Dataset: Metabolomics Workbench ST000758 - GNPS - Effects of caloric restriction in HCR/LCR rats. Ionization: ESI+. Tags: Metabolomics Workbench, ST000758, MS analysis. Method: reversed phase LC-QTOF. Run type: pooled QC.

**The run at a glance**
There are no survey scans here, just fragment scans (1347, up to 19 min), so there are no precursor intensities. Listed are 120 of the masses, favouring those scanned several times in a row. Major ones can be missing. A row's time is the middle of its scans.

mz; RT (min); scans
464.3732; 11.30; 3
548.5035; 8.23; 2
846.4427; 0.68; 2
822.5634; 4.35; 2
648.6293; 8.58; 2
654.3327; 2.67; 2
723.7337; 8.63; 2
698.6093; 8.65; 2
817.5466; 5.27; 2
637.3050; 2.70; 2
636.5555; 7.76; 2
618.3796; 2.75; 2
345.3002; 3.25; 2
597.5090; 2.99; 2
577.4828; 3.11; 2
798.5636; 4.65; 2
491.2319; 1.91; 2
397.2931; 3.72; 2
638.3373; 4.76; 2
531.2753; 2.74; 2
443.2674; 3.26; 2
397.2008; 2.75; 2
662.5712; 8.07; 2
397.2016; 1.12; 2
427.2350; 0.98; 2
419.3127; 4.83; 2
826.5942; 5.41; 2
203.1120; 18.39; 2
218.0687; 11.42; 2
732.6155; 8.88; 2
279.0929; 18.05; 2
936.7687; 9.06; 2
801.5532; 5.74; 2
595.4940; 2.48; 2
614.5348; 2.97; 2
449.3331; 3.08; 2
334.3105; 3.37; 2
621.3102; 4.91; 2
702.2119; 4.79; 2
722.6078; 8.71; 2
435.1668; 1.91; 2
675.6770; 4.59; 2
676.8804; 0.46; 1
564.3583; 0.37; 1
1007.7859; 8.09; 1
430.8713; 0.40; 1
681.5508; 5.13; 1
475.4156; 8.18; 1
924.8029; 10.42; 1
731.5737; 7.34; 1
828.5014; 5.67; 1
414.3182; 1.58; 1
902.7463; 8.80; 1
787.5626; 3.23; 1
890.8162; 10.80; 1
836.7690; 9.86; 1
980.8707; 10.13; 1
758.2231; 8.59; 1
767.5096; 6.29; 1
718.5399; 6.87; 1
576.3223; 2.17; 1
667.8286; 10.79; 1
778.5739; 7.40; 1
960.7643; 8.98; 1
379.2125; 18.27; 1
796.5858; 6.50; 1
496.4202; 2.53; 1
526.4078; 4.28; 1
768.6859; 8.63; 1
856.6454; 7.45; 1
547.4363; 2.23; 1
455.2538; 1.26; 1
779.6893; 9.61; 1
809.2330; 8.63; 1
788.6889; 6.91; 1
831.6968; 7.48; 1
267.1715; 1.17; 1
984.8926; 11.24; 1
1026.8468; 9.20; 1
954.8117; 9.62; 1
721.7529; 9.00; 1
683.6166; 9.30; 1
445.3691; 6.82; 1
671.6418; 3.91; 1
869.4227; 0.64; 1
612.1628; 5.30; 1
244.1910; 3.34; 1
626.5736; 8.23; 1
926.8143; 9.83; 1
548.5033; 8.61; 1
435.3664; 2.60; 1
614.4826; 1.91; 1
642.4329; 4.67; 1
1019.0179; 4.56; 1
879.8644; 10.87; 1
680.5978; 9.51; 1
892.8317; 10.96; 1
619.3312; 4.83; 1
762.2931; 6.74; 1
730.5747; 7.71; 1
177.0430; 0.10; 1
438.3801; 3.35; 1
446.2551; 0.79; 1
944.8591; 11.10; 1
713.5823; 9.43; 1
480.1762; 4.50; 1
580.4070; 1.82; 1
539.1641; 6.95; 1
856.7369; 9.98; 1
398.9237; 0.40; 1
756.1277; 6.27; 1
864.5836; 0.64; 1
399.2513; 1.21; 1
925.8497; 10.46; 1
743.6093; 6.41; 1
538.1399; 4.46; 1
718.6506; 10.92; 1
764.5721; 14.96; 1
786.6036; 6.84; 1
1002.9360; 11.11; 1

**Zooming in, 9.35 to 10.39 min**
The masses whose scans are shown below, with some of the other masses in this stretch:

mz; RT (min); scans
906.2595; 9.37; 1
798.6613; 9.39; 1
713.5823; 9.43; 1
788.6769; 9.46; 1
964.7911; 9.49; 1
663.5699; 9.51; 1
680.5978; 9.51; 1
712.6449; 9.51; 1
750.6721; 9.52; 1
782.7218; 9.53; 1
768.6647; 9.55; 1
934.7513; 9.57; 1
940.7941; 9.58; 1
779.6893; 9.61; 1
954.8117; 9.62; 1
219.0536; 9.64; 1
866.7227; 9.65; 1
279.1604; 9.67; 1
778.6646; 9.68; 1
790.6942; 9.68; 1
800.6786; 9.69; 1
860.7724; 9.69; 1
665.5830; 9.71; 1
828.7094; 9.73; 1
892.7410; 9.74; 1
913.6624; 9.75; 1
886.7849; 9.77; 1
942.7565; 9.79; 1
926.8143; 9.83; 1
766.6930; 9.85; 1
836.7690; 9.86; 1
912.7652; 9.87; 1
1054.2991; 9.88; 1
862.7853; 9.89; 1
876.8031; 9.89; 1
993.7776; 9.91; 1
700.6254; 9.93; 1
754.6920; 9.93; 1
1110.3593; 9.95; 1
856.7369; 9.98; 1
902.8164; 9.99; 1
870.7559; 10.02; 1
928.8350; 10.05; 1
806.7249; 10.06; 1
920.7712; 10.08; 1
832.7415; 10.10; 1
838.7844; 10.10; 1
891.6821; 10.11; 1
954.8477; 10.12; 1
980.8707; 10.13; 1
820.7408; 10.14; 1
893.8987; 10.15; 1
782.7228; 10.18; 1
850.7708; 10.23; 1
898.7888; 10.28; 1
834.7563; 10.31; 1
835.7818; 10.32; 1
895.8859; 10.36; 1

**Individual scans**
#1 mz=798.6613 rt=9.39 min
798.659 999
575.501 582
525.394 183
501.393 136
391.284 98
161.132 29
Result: Best ion formula, uncertain: C50H88NO6+.
Peak formulas, by exact mass: 161.132: C12H17+ | 391.284: C24H39O4+ | 501.393: C32H53O4+ | 525.394: C34H53O4+ | 575.501: C37H67O4+ | 798.659: C50H88NO6+ (precursor)

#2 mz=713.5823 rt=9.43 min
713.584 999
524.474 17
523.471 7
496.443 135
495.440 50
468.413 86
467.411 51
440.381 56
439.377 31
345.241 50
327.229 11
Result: Best ion formula, uncertain: C47H78NaO3+. This ion alone may not settle the call.

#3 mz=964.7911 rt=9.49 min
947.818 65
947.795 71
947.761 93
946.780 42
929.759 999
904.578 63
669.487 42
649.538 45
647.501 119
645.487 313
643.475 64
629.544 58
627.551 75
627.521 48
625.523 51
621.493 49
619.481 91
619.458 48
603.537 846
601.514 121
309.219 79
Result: Best ion formula, uncertain: C61H106NO7+.
Peak formulas, by exact mass: 603.537: C39H71O4+ | 619.458: C37H63O7+ | 625.523: C41H69O4+ | 627.521: C37H71O7+ | 627.551: C45H71O+ | 647.501: C43H67O4+ | 649.538: C40H73O6+ | 929.759: C61H101O6+

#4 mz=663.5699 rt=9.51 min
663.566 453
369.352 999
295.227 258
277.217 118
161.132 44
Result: C45H75O3+; most likely C45H74O3 as [M+H]+. No structure assigned. (p = 0.99). Class: Steroids and steroid derivatives.
Chance of each structure for C45H74O3 [M+H]+: 14% CCCCCc1oc(CCCCCCC(=O)OC2CCC3(C)C(=CCC4C3CCC3(C)C(C(C)CCCC(C)C)CCC43)C2)c(C)c1C | 86% something else
Peak formulas, by exact mass: 161.132: C12H17+ | 277.217: C18H29O2+ | 295.227: C18H31O3+ | 369.352: C27H45+ | 663.566: C45H75O3+ (precursor)

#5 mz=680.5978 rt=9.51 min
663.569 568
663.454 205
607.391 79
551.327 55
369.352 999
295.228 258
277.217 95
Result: Appears at about the same time as scan 4, and together they fit one molecule, C45H74O3, as [M+H]+ there and [M+NH4]+ here. The ion is then C45H78NO3+.
Chance of each structure for C45H74O3 [M+NH4]+: 14% CCCCCc1oc(CCCCCCC(=O)OC2CCC3(C)C(=CCC4C3CCC3(C)C(C(C)CCCC(C)C)CCC43)C2)c(C)c1C | 10% CCCc1oc(CCCCCCCCC(=O)OC2CCC3(C)C(=CCC4C3CCC3(C)C(C(C)CCCC(C)C)CCC43)C2)c(C)c1C | 76% something else
Peak formulas, by exact mass: 277.217: C18H29O2+ | 295.228: C18H31O3+ | 369.352: C27H45+ | 663.569: C45H75O3+

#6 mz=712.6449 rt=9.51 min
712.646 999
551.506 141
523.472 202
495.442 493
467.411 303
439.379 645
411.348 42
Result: Level 3: TG 40:0 | C43H82O6 | [M+NH4]+.
Peak formulas, by exact mass: 411.348: C25H47O4+ | 439.379: C27H51O4+ | 467.411: C29H55O4+ | 495.442: C31H59O4+ | 523.472: C33H63O4+ | 551.506: C35H67O4+ | 712.646: C43H86NO6+ (precursor)

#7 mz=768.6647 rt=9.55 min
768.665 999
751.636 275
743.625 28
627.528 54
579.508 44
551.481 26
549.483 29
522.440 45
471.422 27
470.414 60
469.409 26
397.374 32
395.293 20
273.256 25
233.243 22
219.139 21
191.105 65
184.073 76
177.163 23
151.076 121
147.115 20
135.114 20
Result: Best ion formula, uncertain: C53H86NO2+. (p = 0.52).
Peak formulas, by exact mass: 151.076: C9H11O2+ | 177.163: C13H21+ | 219.139: C14H19O2+ | 273.256: C20H33+ | 395.293: C27H39O2+ | 470.414: C32H54O2+• | 471.422: C32H55O2+ | 551.481: C38H63O2+ | 751.636: C53H83O2+ | 768.665: C53H86NO2+ (precursor)

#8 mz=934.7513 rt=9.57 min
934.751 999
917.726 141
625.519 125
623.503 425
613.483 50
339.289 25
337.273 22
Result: C59H100NO7+; most likely C59H96O7 as [M+NH4]+. No structure assigned. (p = 0.89). Class: Glycerolipids.
Peak formulas, by exact mass: 337.273: C21H37O3+ | 339.289: C21H39O3+ | 613.483: C39H65O5+ | 623.503: C41H67O4+ | 625.519: C41H69O4+ | 917.726: C59H97O7+ | 934.751: C59H100NO7+ (precursor)

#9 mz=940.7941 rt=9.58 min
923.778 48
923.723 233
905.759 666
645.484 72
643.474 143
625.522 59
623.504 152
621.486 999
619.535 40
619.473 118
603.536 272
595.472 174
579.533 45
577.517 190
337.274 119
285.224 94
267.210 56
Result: Best ion formula, uncertain: C59H106NO7+. A better scan would help confirm this. (p = 0.79).
Peak formulas, by exact mass: 267.210: C20H27+ | 285.224: C20H29O+ | 337.274: C21H37O3+ | 577.517: C37H69O4+ | 579.533: C37H71O4+ | 595.472: C39H63O4+ | 603.536: C39H71O4+ | 623.504: C41H67O4+ | 625.522: C41H69O4+ | 905.759: C59H101O6+

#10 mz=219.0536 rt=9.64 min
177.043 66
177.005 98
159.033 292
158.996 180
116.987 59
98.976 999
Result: Likely metal adduct ion. (p = 0.60)

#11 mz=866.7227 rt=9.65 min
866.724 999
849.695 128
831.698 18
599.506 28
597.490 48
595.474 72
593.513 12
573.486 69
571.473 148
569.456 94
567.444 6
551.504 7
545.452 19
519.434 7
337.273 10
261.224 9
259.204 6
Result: Level 3: TG 52:7 | C55H92O6 | [M+NH4]+.
Peak formulas, by exact mass: 259.204: C18H27O+ | 337.273: C21H37O3+ | 551.504: C35H67O4+ | 567.444: C37H59O4+ | 569.456: C37H61O4+ | 571.473: C37H63O4+ | 573.486: C37H65O4+ | 593.513: C37H69O5+ | 595.474: C39H63O4+ | 597.490: C39H65O4+ | 599.506: C39H67O4+ | 849.695: C55H93O6+ | 866.724: C55H96NO6+ (precursor)

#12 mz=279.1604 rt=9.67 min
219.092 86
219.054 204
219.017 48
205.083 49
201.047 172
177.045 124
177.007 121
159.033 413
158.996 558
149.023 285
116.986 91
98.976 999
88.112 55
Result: Likely calcium adduct ion: CaC10H27N2O4+. (p = 0.73)

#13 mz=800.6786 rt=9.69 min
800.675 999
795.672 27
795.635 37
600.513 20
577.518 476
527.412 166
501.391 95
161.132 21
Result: Best ion formula, uncertain: C50H90NO6+.
Peak formulas, by exact mass: 161.132: C12H17+ | 501.391: C32H53O4+ | 527.412: C34H55O4+ | 577.518: C37H69O4+ | 800.675: C50H90NO6+ (precursor)

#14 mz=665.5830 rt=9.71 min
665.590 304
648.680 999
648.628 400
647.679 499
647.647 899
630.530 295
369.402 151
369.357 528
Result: Best ion formula, uncertain: C45H77O3+. A better scan would help confirm this. Some main peaks are unassigned, so the spectrum may be mixed.

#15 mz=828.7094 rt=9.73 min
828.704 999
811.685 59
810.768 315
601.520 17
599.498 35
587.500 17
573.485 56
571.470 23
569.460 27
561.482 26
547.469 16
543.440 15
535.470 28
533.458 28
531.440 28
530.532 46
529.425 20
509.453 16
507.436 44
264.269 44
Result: Best ion formula, uncertain: C52H94NO6+.

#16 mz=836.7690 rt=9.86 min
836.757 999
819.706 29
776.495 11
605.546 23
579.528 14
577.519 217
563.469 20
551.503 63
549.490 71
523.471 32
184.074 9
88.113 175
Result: Best ion formula, uncertain: C52H102NO6+. A better scan would help confirm this. (p = 0.76).
Peak formulas, by exact mass: 523.471: C33H63O4+ | 549.490: C35H65O4+ | 551.503: C35H67O4+ | 577.519: C37H69O4+

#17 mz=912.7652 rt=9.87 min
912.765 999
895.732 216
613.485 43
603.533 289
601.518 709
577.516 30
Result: Best ion formula, uncertain: C57H102NO7+.
Peak formulas, by exact mass: 601.518: C39H69O4+ | 603.533: C39H71O4+ | 613.485: C39H65O5+ | 912.765: C57H102NO7+ (precursor)

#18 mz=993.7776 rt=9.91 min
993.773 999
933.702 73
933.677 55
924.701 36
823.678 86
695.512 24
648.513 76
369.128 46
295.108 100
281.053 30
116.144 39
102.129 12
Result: Best ion formula, uncertain: C65H102NO6+. The selected precursor is its M+1 isotope peak. (p = 0.77)

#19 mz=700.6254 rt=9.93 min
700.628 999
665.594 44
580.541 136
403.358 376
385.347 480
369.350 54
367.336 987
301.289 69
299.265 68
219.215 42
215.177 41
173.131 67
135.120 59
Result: Best ion formula, uncertain: C45H82NO4+. (p = 0.65).
Chance of each structure for C45H78O4 [M+NH4]+: 13% CCCCCCCCC1OC1CCCCCCCC(=O)OC1CCC2(C)C3CCC4(C)C(C(C)CCCC(C)C)CCC4C3CC3OC32C1 | 11% CCCCCCC(O)CC=CCCCCCCCC(=O)OC1CC(O)CC2=CCC3C4CCC(C(C)CCCC(C)C)C4(C)CCC3C21C | 5% CCCCCC=CCC=CCCCCCCCC(=O)OC1CCC2(C)C3CCC4(C)C(C(C)CCCC(C)C)CCC4C3CC(O)C2(O)C1 (in silico) | 3% CCCCCC=CCC=CCCCCCCCC(=O)OC1CC2C3CCC(C(C)CCCC(C)C)C3(C)CCC2C2(C)CCC(O)CC12O (in silico) | 68% something else
Peak formulas, by exact mass: 301.289: C22H37+ | 367.336: C27H43+ | 369.350: C27H45+ | 385.347: C27H45O+ | 403.358: C27H47O2+ | 700.628: C45H82NO4+ (precursor)

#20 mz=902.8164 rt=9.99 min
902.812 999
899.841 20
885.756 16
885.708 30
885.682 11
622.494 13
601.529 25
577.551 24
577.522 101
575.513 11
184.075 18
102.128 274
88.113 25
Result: Best ion formula, uncertain: C57H108NO6+. (p = 0.74). Class: Glycerolipids.
Peak formulas, by exact mass: 184.075: C12H10NO+ | 577.522: C37H69O4+ | 902.812: C57H108NO6+ (precursor)

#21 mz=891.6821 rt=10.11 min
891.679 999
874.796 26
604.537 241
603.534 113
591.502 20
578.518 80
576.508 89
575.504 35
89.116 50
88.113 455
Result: Best ion formula, uncertain: C55H96KO6+. This ion alone may not settle the call.

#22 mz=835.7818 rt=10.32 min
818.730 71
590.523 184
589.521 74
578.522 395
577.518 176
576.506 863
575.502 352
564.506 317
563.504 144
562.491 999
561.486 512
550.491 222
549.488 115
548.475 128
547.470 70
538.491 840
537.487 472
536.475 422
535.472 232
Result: Best ion formula, uncertain: C53H103O6+. A better scan would help confirm this.

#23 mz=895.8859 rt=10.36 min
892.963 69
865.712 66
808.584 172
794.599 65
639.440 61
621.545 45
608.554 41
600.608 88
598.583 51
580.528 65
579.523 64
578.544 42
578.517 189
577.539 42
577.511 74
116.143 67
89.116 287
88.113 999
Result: Low-mass fragments fit 116.143 C7H18N+, 88.113 C5H14N+.

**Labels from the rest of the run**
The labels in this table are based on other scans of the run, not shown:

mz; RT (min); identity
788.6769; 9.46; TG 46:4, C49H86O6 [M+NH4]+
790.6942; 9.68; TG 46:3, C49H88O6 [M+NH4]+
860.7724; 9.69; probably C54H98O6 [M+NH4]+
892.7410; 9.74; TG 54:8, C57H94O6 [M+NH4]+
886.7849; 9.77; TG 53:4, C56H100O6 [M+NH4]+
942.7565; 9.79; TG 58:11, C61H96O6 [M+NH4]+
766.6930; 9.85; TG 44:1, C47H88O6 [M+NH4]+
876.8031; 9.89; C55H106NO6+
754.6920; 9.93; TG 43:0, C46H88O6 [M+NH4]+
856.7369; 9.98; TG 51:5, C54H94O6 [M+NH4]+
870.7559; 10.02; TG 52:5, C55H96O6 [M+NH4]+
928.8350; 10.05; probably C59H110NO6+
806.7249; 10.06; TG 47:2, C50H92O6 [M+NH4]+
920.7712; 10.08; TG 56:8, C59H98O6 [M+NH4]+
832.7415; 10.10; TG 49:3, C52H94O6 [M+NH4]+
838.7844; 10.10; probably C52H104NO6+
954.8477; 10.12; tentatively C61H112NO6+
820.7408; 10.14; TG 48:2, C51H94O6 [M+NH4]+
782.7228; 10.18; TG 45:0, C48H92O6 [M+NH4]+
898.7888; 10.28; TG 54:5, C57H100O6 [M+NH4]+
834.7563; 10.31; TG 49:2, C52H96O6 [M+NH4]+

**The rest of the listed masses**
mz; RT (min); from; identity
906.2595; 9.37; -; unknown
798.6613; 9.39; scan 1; tentatively C50H88NO6+
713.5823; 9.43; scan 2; tentatively C47H78NaO3+
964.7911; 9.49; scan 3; tentatively C61H106NO7+
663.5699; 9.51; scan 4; probably C45H74O3 [M+H]+
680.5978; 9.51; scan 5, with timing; probably [M+NH4]+ of the molecule that gives 663.5699 (C45H74O3)
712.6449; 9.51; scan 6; TG 40:0, C43H82O6 [M+NH4]+
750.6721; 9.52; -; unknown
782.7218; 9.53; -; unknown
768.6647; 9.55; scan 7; tentatively C53H86NO2+
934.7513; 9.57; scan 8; probably C59H96O7 [M+NH4]+
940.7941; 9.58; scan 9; tentatively C59H106NO7+
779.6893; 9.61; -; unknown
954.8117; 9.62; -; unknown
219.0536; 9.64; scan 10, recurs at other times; probably a metal adduct ion (perhaps background, or a peak's tail)
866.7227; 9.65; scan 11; TG 52:7, C55H92O6 [M+NH4]+
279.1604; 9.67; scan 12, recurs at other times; probably a calcium adduct ion (perhaps background, or a peak's tail)
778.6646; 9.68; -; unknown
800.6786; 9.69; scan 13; tentatively C50H90NO6+
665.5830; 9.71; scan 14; tentatively C45H77O3+ (the spectrum may be mixed)
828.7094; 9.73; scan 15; tentatively C52H94NO6+
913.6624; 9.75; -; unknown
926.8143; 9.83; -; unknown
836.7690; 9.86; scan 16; tentatively C52H102NO6+
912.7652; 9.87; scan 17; tentatively C57H102NO7+
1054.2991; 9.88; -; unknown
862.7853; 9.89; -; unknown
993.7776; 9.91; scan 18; perhaps an isotope peak of C65H102NO6+
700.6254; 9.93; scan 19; tentatively C45H82NO4+
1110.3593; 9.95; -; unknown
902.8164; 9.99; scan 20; tentatively C57H108NO6+
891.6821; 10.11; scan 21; tentatively C55H96KO6+
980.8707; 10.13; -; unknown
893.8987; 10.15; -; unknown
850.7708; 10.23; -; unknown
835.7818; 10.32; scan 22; tentatively C53H103O6+
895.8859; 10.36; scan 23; unknown

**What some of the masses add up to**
- At 9.51 min, 2 masses probably come from one molecule, C45H74O3: 663.5699 [M+H]+ and 680.5978 [M+NH4]+.